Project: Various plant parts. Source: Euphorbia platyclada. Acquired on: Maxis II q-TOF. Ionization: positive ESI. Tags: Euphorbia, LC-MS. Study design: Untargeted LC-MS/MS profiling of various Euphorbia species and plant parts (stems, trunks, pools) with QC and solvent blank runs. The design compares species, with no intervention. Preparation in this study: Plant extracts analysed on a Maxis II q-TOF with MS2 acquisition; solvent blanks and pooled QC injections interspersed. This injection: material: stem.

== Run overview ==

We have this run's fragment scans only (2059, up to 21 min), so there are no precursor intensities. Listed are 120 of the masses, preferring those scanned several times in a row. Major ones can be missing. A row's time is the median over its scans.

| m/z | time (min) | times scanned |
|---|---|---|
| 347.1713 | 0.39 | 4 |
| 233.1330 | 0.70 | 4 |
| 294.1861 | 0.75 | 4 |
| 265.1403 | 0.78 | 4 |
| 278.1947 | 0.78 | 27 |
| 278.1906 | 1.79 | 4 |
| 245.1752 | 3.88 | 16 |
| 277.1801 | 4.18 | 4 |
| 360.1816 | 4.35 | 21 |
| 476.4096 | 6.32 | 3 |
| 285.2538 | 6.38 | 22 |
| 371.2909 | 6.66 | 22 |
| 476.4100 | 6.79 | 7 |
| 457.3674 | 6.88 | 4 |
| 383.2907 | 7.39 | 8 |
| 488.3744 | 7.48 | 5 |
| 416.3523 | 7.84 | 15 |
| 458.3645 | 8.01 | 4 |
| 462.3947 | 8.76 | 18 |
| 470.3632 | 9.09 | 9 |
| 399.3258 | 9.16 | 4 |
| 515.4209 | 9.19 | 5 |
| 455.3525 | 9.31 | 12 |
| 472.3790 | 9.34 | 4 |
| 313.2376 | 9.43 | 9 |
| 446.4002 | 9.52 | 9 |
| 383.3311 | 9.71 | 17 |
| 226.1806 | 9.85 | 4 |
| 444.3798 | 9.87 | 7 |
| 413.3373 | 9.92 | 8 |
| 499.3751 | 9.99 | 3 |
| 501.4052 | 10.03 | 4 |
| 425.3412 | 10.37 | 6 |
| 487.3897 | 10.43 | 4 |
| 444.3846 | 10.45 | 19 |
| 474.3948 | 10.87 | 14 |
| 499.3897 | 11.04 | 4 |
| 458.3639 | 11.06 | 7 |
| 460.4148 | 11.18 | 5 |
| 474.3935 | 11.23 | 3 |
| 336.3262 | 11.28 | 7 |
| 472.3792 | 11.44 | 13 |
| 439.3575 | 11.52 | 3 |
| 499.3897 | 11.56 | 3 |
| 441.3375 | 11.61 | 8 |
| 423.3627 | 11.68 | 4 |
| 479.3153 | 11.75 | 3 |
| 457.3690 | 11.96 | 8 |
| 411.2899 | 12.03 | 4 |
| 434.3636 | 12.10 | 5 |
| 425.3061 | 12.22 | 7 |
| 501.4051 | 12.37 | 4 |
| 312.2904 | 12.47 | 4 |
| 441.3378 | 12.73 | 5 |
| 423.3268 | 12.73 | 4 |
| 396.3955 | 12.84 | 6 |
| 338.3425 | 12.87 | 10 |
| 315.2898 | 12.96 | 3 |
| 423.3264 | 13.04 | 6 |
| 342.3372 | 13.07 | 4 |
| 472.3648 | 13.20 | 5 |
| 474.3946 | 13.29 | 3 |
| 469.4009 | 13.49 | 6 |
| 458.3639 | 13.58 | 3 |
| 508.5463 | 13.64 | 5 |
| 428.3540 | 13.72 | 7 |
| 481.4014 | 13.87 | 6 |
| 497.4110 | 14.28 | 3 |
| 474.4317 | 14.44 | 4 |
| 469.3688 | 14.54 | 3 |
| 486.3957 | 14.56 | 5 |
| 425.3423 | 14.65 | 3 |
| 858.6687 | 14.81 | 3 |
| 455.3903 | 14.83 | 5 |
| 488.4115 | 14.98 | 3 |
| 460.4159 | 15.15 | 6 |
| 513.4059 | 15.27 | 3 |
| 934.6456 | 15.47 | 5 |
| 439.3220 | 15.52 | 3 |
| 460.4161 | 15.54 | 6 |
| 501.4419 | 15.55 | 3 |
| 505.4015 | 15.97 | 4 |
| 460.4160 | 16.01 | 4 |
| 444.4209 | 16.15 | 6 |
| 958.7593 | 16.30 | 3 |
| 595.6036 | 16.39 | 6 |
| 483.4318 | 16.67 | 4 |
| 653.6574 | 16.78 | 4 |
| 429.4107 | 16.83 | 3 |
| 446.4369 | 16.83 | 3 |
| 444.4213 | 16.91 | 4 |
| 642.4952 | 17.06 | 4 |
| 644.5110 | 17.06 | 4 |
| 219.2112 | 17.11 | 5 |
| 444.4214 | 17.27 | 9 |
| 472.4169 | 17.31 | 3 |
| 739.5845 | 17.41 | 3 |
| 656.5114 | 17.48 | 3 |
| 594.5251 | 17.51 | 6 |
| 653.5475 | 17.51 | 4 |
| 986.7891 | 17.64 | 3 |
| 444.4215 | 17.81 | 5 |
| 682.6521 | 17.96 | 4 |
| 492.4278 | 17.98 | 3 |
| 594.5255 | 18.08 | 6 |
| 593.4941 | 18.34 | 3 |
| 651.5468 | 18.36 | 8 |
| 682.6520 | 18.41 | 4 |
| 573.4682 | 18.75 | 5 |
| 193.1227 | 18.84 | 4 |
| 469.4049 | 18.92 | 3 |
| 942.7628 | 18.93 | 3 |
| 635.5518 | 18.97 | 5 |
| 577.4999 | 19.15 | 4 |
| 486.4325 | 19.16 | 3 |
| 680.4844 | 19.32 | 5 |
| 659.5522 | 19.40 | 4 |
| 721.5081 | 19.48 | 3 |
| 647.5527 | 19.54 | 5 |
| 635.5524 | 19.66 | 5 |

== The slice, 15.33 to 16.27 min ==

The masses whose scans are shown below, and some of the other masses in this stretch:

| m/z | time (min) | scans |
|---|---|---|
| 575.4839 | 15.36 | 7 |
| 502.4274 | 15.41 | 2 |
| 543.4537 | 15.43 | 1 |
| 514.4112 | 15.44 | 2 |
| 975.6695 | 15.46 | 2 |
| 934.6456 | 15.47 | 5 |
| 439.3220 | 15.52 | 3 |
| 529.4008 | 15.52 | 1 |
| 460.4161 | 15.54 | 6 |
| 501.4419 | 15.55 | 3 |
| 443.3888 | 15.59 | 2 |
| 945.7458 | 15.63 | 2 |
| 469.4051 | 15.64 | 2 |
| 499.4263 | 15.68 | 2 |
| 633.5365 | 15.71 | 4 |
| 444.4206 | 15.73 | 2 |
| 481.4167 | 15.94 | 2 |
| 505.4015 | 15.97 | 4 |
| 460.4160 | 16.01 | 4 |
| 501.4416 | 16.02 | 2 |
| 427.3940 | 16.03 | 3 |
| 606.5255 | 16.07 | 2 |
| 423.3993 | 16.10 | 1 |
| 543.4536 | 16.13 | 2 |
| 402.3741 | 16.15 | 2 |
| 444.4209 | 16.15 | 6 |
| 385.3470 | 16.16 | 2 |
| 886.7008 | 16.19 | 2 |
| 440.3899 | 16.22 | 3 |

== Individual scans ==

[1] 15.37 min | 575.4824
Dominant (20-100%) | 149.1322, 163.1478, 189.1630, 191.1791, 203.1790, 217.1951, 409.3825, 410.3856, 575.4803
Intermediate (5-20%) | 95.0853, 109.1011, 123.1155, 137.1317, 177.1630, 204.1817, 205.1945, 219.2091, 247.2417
Ion C40H63O2+, likely [M+H]+ of C40H62O2; structure open.

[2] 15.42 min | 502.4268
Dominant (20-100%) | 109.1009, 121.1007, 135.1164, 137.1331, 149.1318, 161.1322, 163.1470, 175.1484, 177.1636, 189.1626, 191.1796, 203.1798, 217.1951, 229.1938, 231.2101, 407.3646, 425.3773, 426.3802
Ion C32H56NO3+, likely [M+NH4]+ of C32H52O3; structure open.

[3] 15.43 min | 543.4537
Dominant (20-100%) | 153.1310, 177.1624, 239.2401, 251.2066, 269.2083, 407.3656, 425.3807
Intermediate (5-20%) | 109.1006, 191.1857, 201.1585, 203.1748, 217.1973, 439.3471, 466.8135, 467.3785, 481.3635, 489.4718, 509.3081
Ion formula C34H59N2O3+; adduct and structure open. This ion alone may not settle the call.

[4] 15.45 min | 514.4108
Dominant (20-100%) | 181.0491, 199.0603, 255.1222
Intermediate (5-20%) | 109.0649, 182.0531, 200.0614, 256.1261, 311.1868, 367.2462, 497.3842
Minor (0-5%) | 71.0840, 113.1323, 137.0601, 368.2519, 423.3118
Ion C29H56NO6+, likely [M+NH4]+ of C29H52O6; structure open.

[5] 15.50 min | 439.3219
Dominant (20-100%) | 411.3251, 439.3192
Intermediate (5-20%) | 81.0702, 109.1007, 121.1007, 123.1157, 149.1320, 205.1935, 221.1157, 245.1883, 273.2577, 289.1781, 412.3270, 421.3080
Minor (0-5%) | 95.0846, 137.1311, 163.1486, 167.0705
Ion formula C29H43O3+; adduct and structure open.
Structure candidates for C29H42O3 [M+H]+, most likely first: CC(C)=CCCC(C)=CCCC(C)=CCCC1(C)CCc2c(C=O)c(O)c(C)c(C)c2O1: 17%; CC(C)=CCCC(C)=CCCC(C)=CCCC1(C)CCc2c(C)c(OC=O)cc(C)c2O1: 3%; CC(C)=CCCC(C)=CCCC(C)=CCCC1(C)CCc2c(C)c(O)c(C=O)c(C)c2O1: 3%; not listed: 77%

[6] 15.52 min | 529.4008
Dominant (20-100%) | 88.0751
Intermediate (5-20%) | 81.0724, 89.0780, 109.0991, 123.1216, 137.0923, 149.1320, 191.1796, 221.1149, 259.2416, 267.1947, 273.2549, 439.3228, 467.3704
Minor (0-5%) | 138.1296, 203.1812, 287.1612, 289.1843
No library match. Ranked ion formulas (unconfirmed): C32H53N2O4+, score 0.10. Low-mass fragments fit 88.0751 C4H10NO+.

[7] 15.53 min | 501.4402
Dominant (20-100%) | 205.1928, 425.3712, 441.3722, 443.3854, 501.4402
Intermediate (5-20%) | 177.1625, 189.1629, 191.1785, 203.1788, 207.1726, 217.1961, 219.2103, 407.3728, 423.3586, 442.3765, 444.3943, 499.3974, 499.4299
Ion formula C32H57N2O2+; adduct and structure open. This ion alone may not settle the call.

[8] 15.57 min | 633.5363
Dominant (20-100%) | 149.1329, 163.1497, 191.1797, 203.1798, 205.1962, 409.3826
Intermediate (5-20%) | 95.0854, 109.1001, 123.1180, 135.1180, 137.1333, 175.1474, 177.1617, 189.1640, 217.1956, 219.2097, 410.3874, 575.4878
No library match. Ranked ion formulas (unconfirmed): C42H69N2O2+, score 0.18.

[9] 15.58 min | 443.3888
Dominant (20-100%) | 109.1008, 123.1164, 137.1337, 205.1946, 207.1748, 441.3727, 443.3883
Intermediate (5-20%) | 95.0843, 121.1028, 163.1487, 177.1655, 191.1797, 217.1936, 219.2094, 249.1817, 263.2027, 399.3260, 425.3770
Fragment formulas: 207.1748 C14H23O+, 205.1946 C15H25+. Ion C30H51O2+, likely [M+H]+ of C30H50O2; structure open.

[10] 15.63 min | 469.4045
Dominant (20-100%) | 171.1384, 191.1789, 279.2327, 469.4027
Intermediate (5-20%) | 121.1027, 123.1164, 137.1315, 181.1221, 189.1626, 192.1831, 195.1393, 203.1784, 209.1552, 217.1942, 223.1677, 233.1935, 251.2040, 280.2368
Ion formula probably C32H53O2+.
Structure candidates for C32H52O2 [M+H]+, most likely first: taraxasterol acetate, C=C1CCC2(C)CCC3(C)C(CCC4C5(C)CCC(OC(C)=O)C(C)(C)C5CCC43C)C2C1C: 11%; beta-amyrin acetate, CC(=O)OC1CCC2(C)C(CCC3(C)C2CC=C2C4CC(C)(C)CCC4(C)CCC23C)C1(C)C: 3%; CC(=O)OC1CCC2(C)C(CCC3(C)C2CCC2C3(C)CCC34CCC(C)(C)CC23C4)C1(C)C: 3%; not listed: 83%

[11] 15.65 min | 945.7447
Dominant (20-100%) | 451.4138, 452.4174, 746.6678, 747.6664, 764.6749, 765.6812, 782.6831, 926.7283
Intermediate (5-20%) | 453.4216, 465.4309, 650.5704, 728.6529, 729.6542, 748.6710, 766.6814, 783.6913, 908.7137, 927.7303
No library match. No confident formula. Mass differences fit H2O to 927.7303, C6H12O6 to 765.6812.

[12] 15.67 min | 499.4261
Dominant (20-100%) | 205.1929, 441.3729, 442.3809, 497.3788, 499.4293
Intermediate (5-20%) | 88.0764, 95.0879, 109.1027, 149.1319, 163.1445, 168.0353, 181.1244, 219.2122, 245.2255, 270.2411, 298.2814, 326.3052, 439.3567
Ion formula C32H55N2O2+; adduct and structure open. This ion alone may not settle the call.

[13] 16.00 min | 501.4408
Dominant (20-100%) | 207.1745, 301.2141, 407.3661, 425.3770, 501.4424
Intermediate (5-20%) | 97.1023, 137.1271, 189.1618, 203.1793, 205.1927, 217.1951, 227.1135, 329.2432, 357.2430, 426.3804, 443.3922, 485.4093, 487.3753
Ion formula C32H57N2O2+; adduct and structure open. This ion alone may not settle the call.

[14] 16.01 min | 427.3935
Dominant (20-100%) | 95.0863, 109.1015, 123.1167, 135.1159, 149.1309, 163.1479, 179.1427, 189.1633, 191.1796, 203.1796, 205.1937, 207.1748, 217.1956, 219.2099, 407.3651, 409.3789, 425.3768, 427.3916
Ion formula C30H51O+; adduct and structure open.

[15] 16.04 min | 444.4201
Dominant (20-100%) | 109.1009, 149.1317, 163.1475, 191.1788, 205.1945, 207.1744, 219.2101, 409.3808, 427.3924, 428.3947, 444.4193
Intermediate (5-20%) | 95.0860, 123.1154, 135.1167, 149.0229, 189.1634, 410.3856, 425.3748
Ion C30H54NO+, likely [M+NH4]+ of C30H50O; structure open. This scan alone may not settle the call.

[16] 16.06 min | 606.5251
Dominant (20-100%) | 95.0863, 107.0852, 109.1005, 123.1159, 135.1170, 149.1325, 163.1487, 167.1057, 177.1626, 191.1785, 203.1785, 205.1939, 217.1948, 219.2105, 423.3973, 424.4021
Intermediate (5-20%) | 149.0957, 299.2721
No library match. Ranked ion formulas (unconfirmed): C41H68NO2+, score 0.62. Low-mass fragments fit 95.0863 C7H11+.

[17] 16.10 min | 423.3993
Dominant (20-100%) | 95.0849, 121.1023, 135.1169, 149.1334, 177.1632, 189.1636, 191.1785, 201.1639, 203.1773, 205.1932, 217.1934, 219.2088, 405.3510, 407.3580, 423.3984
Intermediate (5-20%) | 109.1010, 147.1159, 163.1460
Fragments: 205.1932 C15H25+, 201.1639 C15H21+. Ion formula probably C31H51+.

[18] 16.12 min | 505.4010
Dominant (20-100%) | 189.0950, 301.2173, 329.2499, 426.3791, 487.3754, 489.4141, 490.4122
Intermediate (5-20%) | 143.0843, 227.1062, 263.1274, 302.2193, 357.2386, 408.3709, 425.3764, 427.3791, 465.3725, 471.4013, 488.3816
Ion formula probably C30H53N2O4+. This ion alone may not settle the call. Some main peaks are unassigned, so the spectrum may be mixed.

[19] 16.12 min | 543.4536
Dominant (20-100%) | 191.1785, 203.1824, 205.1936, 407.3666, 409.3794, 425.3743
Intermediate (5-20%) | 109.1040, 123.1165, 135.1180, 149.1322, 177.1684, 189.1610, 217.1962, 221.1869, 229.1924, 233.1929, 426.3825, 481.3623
Ion formula C34H59N2O3+; adduct and structure open. This ion alone may not settle the call.

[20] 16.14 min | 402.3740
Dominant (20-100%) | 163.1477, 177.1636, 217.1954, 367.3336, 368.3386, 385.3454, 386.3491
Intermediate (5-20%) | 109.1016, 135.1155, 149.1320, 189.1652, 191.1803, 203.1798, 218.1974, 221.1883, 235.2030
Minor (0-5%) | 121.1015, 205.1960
Ion formula C27H48NO+; adduct and structure open.

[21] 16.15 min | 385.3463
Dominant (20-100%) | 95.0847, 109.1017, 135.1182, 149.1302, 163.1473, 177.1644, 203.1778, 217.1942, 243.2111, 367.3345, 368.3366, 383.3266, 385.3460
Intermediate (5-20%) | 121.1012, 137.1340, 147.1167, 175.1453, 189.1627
Ion formula C27H45O+; adduct and structure open.

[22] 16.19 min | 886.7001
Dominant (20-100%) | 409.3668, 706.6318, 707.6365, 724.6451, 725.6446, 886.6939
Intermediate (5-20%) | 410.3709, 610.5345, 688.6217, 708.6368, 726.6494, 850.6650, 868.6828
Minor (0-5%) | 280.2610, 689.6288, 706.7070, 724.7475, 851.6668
A weak lead: HexCer 44:2;O5, C50H95NO11, [M+H]+. This scan alone may not settle the call.

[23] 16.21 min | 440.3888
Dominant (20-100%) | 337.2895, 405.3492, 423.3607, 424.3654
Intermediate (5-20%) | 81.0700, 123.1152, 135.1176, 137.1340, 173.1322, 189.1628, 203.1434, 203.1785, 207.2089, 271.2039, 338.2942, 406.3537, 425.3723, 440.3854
Assigned product ions: 423.3607 C30H47O+, 405.3492 C30H45+, 337.2895 C25H37+, 271.2039 C19H27O+, 203.1434 C14H19O+, 173.1322 C13H17+. Ion C30H50NO+, likely [M+NH4]+ of C30H46O; structure open.

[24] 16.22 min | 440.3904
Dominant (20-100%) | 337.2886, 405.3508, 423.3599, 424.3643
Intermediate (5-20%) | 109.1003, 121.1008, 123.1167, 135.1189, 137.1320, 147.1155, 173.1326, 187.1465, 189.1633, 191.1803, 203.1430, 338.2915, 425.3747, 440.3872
Ion C30H50NO+, likely [M+NH4]+ of C30H46O; structure open.

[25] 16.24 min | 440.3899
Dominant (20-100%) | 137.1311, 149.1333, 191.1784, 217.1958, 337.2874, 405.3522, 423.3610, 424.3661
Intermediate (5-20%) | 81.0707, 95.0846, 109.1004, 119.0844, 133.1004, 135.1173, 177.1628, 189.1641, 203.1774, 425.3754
Ion C30H50NO+, likely [M+NH4]+ of C30H46O; structure open.

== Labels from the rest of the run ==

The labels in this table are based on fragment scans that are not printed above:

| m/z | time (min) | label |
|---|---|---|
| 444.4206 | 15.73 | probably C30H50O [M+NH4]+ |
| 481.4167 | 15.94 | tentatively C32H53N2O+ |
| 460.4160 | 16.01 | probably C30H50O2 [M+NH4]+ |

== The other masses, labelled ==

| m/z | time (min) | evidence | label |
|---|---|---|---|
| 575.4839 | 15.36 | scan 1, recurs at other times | probably C40H62O2 [M+H]+ (perhaps background, or a peak's tail) |
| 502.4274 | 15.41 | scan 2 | probably C32H52O3 [M+NH4]+ |
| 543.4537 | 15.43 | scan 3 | probably C34H59N2O3+ |
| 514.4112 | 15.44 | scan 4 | probably C29H52O6 [M+NH4]+ |
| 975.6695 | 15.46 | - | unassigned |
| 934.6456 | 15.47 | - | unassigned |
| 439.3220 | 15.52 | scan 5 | C29H43O3+ |
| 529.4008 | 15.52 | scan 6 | unassigned |
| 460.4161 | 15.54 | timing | probably [M+NH4]+ of the molecule that gives 443.3888 (C30H50O2) |
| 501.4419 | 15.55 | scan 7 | probably C32H57N2O2+ |
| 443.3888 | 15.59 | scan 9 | probably C30H50O2 [M+H]+ |
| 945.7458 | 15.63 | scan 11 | unassigned |
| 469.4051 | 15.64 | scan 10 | tentatively C32H53O2+ |
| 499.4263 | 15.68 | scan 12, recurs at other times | probably C32H55N2O2+ (perhaps background, or a peak's tail) |
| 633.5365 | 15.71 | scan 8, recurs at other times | unassigned (perhaps background, or a peak's tail) |
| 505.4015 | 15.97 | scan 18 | tentatively C30H53N2O4+ (the spectrum may be mixed) |
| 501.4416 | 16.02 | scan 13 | probably C32H57N2O2+ |
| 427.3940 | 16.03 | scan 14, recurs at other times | C30H51O+ (perhaps background, or a peak's tail) |
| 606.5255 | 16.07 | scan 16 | unassigned |
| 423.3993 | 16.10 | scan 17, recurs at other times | tentatively C31H51+ (perhaps background, or a peak's tail) |
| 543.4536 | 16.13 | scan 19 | probably C34H59N2O3+ |
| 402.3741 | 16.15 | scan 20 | C27H48NO+ |
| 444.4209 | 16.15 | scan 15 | probably C30H50O [M+NH4]+ |
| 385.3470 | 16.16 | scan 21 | C27H45O+ |
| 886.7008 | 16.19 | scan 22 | tentatively HexCer 44:2;O5, C50H95NO11 [M+H]+ |
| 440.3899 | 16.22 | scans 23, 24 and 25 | probably C30H46O [M+NH4]+ |

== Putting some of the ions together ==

- At 15.59 min, 2 masses probably come from one molecule, C30H50O2: 443.3888 [M+H]+ and 460.4161 [M+NH4]+.